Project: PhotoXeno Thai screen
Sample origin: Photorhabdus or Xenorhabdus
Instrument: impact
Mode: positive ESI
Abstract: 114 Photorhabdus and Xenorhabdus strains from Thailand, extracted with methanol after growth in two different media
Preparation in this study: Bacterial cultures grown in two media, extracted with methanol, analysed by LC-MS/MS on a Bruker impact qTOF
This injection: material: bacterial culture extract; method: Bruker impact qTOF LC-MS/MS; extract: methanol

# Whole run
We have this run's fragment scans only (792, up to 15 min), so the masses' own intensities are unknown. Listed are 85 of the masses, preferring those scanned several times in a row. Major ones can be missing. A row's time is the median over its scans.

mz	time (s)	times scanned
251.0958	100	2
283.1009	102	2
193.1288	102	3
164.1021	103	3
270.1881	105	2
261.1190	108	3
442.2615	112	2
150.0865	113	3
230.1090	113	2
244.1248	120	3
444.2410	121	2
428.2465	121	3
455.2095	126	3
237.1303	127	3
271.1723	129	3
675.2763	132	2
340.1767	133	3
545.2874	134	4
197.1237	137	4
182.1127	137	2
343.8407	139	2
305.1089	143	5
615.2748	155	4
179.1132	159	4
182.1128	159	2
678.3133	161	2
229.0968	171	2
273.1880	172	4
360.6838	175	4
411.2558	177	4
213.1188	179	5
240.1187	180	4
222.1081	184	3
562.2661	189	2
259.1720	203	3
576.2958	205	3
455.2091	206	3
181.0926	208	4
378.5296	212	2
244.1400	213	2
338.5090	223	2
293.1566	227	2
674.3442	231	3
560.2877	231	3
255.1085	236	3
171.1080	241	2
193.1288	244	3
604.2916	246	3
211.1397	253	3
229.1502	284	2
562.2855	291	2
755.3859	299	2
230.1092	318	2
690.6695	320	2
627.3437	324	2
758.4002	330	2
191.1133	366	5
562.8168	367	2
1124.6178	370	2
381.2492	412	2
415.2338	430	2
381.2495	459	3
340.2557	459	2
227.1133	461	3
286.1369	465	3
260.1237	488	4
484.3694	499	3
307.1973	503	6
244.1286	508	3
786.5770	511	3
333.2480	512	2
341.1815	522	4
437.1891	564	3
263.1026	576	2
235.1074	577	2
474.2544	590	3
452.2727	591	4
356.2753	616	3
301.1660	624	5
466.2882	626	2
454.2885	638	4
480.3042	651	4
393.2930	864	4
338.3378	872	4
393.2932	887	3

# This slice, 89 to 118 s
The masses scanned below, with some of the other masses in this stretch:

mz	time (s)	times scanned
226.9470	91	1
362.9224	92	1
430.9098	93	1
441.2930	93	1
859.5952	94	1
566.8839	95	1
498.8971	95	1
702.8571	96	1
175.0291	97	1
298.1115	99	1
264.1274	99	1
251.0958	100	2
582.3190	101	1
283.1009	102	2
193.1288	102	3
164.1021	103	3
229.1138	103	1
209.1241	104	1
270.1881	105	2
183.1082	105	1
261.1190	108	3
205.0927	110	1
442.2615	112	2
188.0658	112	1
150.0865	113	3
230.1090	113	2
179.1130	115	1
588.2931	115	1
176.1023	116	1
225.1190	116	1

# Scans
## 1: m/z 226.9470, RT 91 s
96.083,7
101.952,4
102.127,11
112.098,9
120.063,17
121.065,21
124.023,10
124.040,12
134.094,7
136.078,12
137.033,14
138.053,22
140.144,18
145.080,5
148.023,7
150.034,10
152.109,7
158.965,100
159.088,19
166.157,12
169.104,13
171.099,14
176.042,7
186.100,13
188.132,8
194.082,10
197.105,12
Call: Not annotated.

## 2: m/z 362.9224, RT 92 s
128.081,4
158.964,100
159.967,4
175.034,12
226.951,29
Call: Likely inorganic or metal-containing ion. A better scan would help confirm this.

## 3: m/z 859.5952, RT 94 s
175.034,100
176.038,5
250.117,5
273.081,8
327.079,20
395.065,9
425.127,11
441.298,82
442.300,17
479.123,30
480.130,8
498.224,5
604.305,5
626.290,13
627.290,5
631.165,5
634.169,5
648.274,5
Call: Ion formula C52H84NaO8+; adduct and structure open. A better scan would help confirm this.
Peak formulas, by exact mass: m/z 175.034 C8H8NaO3+
Ranked candidates for C26H42O4 [2M+Na]+: 0.29 Diisononyl phthalate, CC(C)CCCCCCOC(=O)c1ccccc1C(=O)OCCCCCCC(C)C; 0.05 Dinonyl phthalate, CCCCCCCCCOC(=O)c1ccccc1C(=O)OCCCCCCCCC; 0.04 bis(2-ethylheptyl) benzene-1,2-dicarboxylate, CCCCCC(CC)COC(=O)c1ccccc1C(=O)OCC(CC)CCCCC; 0.04 bis(2,6-dimethylheptyl) benzene-1,2-dicarboxylate, CC(C)CCCC(C)COC(=O)c1ccccc1C(=O)OCC(C)CCCC(C)C; 0.03 Di(2,6-dimethyl-4-heptyl) phthalate, CC(C)CC(CC(C)C)OC(=O)c1ccccc1C(=O)OC(CC(C)C)CC(C)C; 0.55 other

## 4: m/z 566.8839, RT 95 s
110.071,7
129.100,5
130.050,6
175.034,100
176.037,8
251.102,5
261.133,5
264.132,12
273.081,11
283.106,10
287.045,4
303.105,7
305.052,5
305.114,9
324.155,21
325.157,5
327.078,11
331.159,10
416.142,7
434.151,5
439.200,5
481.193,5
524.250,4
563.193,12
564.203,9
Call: Likely salt cluster ion. A better scan would help confirm this.

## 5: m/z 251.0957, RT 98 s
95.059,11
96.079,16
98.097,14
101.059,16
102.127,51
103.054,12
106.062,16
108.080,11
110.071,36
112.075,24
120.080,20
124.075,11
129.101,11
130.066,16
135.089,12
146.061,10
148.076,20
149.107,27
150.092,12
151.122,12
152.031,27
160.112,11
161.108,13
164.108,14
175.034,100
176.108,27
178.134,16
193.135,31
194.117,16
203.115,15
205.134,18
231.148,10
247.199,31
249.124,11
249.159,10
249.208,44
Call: By mass alone: 98.097 C6H12N+.

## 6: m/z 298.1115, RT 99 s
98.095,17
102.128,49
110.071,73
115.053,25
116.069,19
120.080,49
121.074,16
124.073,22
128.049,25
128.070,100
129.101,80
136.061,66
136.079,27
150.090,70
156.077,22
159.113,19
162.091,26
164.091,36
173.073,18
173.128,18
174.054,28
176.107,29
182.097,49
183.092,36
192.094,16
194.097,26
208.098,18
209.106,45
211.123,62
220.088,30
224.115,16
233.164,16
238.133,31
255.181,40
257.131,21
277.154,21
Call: Ion formula C11H16N5O5+; adduct and structure open. A better scan would help confirm this.
Peak formulas, by exact mass: m/z 98.095 C6H12N+; m/z 110.071 C5H8N3+; m/z 116.069 C5H10NO2+; m/z 121.074 C7H9N2+; m/z 128.049 C9H6N+; m/z 128.070 C6H10NO2+; m/z 129.101 C6H13N2O+; m/z 136.061 C5H6N5+; m/z 150.090 C9H12NO+; m/z 156.077 C6H10N3O2+; m/z 224.115 C9H14N5O2+ (loss of C2H2O3)

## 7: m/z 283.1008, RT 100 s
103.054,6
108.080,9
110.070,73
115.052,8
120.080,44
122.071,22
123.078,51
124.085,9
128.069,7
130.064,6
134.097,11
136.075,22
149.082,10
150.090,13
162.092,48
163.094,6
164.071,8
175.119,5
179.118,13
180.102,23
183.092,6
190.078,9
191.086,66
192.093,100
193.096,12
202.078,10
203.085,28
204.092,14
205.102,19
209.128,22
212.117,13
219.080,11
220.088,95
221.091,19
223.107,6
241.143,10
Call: Best ion formula, uncertain: C14H16N2NaO3+. Another ion of the same compound would help confirm this.

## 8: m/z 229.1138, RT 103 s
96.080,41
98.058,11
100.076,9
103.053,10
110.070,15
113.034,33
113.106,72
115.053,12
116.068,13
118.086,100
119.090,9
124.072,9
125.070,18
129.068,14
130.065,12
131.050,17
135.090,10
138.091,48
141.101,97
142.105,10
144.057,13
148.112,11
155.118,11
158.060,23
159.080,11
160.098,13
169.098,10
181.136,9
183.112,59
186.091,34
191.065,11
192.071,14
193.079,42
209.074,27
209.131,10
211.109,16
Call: By mass alone: 118.086 C5H12NO2+, 113.106 C6H13N2+.

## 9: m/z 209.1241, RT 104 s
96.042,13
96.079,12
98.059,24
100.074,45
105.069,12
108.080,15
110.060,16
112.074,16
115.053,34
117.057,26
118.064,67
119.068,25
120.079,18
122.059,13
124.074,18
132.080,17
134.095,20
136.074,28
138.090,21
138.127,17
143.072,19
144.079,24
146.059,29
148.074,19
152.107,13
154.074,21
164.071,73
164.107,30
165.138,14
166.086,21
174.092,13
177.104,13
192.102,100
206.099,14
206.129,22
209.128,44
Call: Best ion formula, uncertain: C11H17N2O2+.
Peak formulas, by exact mass: m/z 96.042 C5H6NO+; m/z 96.079 C6H10N+; m/z 98.059 C5H8NO+; m/z 100.074 C5H10NO+; m/z 105.069 C8H9+; m/z 108.080 C7H10N+; m/z 110.060 C6H8NO+ (loss of C5H9NO); m/z 112.074 C6H10NO+ (loss of C5H7NO); m/z 115.053 C9H7+; m/z 118.064 C8H8N+ (loss of C3H9NO2); m/z 122.059 C7H8NO+ (loss of C4H9NO); m/z 124.074 C7H10NO+ (loss of C4H7NO); m/z 132.080 C9H10N+ (loss of C2H7NO2); m/z 134.095 C9H12N+ (loss of C2H5NO2); m/z 136.074 C8H10NO+ (loss of C3H7NO); m/z 138.090 C8H12NO+ (loss of C3H5NO); m/z 138.127 C9H16N+ (loss of C2HNO2); m/z 144.079 C10H10N+; m/z 146.059 C9H8NO+; m/z 148.074 C9H10NO+ (loss of C2H7NO); m/z 152.107 C9H14NO+ (loss of C2H3NO); m/z 164.071 C9H10NO2+ (loss of C2H7N); m/z 164.107 C10H14NO+ (loss of CH3NO); m/z 165.138 C10H17N2+ (loss of CO2); m/z 166.086 C9H12NO2+ (loss of C2H5N); m/z 174.092 C11H12NO+ (loss of H2O + NH3); m/z 192.102 C11H14NO2+ (loss of NH3); m/z 209.128 C11H17N2O2+ precursor

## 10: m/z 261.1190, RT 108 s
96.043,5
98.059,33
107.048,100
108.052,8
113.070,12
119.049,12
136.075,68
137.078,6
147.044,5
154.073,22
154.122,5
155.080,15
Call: Likely cyclo(tyrosyl-prolyl), O=C1NC(Cc2ccc(O)cc2)C(=O)N2CCCC12 or a close isomer (C14H16N2O3, [M+H]+).
Peak formulas, by exact mass: m/z 96.043 C5H6NO+; m/z 98.059 C5H8NO+; m/z 107.048 C7H7O+; m/z 113.070 C5H9N2O+; m/z 119.049 C8H7O+; m/z 136.075 C8H10NO+; m/z 147.044 C9H7O2+; m/z 155.080 C7H11N2O2+

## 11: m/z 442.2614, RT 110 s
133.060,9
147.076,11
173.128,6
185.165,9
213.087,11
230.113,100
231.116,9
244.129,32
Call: C20H36N5O6+; most likely C20H35N5O6 as [M+H]+. No structure assigned.
Peak formulas, by exact mass: m/z 133.060 C4H9N2O3+; m/z 147.076 C5H11N2O3+; m/z 173.128 C8H17N2O2+; m/z 185.165 C10H21N2O+; m/z 213.087 C9H13N2O4+; m/z 230.113 C9H16N3O4+; m/z 244.129 C10H18N3O4+
Ranked candidates for C20H35N5O6 [M+H]+: 0.08 CCC(C)C(N)C(=O)NC(C(=O)N1CCCC1C(=O)NC(CC(N)=O)C(=O)O)C(C)C (in silico); 0.04 CC(C)CC(N)C(=O)NC(C(=O)N1CCCC1C(=O)NC(CC(N)=O)C(=O)O)C(C)C (in silico); 0.88 other

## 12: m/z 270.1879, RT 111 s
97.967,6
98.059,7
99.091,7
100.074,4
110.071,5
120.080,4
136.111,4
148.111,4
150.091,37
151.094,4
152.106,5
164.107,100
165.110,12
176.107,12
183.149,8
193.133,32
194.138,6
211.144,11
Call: C12H24N5O2+; most likely C12H23N5O2 as [M+H]+. No structure assigned. A better scan would help confirm this.
Peak formulas, by exact mass: m/z 98.059 C5H8NO+; m/z 99.091 C5H11N2+; m/z 100.074 C5H10NO+; m/z 110.071 C5H8N3+; m/z 136.111 C9H14N+; m/z 148.111 C10H14N+; m/z 150.091 C9H12NO+; m/z 152.106 C9H14NO+; m/z 164.107 C10H14NO+; m/z 183.149 C10H19N2O+ (loss of C2H5N3O); m/z 193.133 C11H17N2O+ (loss of CH7N3O); m/z 211.144 C11H19N2O2+ (loss of CH5N3)
Ranked candidates for C12H23N5O2 [M+H]+: 0.49 cyclo(L-Leu-Arg), CC(C)CC1NC(=O)C(CCCNC(=N)N)NC1=O; 0.04 CCC(C)C1NC(=O)C(CCCNC(=N)N)NC1=O (in silico); 0.47 other

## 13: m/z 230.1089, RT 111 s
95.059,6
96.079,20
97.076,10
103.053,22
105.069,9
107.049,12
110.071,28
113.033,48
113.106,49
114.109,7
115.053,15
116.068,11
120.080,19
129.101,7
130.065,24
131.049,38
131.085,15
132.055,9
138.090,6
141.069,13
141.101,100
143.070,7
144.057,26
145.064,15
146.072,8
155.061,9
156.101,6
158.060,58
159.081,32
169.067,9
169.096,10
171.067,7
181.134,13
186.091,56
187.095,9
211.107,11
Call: Best ion formula, uncertain: C4H16N5O6+. May be an in-source fragment. Some main peaks are unassigned, so the spectrum may be mixed.

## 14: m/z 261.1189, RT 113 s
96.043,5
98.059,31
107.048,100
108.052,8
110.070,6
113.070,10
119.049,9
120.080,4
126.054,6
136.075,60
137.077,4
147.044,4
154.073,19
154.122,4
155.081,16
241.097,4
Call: Likely cyclo(tyrosyl-prolyl), O=C1NC(Cc2ccc(O)cc2)C(=O)N2CCCC12 or a close isomer (C14H16N2O3, [M+H]+).
Peak formulas, by exact mass: m/z 96.043 C5H6NO+; m/z 98.059 C5H8NO+; m/z 107.048 C7H7O+; m/z 113.070 C5H9N2O+; m/z 119.049 C8H7O+; m/z 126.054 C6H8NO2+; m/z 136.075 C8H10NO+; m/z 147.044 C9H7O2+; m/z 155.081 C7H11N2O2+

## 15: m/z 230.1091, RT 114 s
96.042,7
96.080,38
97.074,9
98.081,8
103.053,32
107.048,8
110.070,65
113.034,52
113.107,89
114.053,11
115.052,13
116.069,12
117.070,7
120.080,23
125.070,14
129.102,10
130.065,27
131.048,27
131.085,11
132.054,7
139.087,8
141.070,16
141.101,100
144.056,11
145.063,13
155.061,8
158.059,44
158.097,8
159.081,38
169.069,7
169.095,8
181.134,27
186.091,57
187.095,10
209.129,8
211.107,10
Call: By mass alone: 116.069 C5H10NO2+.

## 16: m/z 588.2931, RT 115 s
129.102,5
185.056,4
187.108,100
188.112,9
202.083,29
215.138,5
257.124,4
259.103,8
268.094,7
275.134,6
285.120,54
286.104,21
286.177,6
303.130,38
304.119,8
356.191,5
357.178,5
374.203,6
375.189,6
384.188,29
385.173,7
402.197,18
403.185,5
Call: C24H42N7O10+; most likely C24H41N7O10 as [M+H]+. No structure assigned.
Peak formulas, by exact mass: m/z 129.102 C6H13N2O+; m/z 187.108 C8H15N2O3+; m/z 215.138 C10H19N2O3+; m/z 357.178 C15H25N4O6+; m/z 403.185 C21H27N2O6+

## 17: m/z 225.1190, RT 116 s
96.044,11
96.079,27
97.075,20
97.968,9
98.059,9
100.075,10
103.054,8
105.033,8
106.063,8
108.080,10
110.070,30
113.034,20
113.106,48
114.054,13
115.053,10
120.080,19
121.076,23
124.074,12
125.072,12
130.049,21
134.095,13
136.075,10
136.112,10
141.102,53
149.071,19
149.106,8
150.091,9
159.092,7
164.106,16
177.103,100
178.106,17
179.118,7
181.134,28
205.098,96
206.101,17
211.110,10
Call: Best ion formula, uncertain: C11H17N2O3+. A better scan would help confirm this.
Peak formulas, by exact mass: m/z 96.044 C5H6NO+; m/z 96.079 C6H10N+; m/z 97.075 C5H9N2+; m/z 98.059 C5H8NO+; m/z 100.075 C5H10NO+; m/z 103.054 C8H7+; m/z 105.033 C7H5O+; m/z 106.063 C7H8N+; m/z 108.080 C7H10N+; m/z 113.034 C4H5N2O2+; m/z 113.106 C6H13N2+; m/z 114.054 C5H8NO2+; m/z 115.053 C9H7+; m/z 121.076 C7H9N2+; m/z 124.074 C7H10NO+; m/z 125.072 C6H9N2O+; m/z 130.049 C5H8NO3+ (loss of C6H9N); m/z 134.095 C9H12N+ (loss of C2H5NO3); m/z 136.075 C8H10NO+ (loss of C3H7NO2); m/z 136.112 C9H14N+ (loss of C2H3NO3); m/z 141.102 C7H13N2O+ (loss of C4H4O2); m/z 149.071 C8H9N2O+ (loss of C3H8O2); m/z 149.106 C9H13N2+ (loss of C2H4O3); m/z 150.091 C9H12NO+ (loss of C2H5NO2); m/z 159.092 C10H11N2+; m/z 164.106 C10H14NO+ (loss of CH3NO2); m/z 177.103 C10H13N2O+ (loss of CH4O2); m/z 179.118 C10H15N2O+ (loss of CH2O2); m/z 181.134 C10H17N2O+ (loss of CO2)

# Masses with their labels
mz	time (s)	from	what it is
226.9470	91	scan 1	unknown
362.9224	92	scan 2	probably an inorganic or metal-containing ion
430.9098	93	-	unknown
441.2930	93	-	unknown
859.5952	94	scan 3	probably C52H84NaO8+
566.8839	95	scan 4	probably a salt cluster ion
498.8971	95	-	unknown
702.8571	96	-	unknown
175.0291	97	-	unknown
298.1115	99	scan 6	probably C11H16N5O5+
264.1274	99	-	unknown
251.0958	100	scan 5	unknown
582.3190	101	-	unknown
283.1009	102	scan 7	tentatively C14H16N2NaO3+
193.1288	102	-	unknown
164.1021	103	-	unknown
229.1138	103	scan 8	unknown
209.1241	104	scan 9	tentatively C11H17N2O2+
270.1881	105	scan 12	probably C12H23N5O2 [M+H]+
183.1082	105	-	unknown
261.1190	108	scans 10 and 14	likely cyclo(tyrosyl-prolyl) or an isomer, C14H16N2O3 [M+H]+
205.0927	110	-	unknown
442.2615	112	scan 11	probably C20H35N5O6 [M+H]+
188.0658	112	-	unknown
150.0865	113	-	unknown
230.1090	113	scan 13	tentatively C4H16N5O6+ (the spectrum may be mixed)
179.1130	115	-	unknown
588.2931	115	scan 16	probably C24H41N7O10 [M+H]+
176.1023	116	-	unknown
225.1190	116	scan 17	tentatively C11H17N2O3+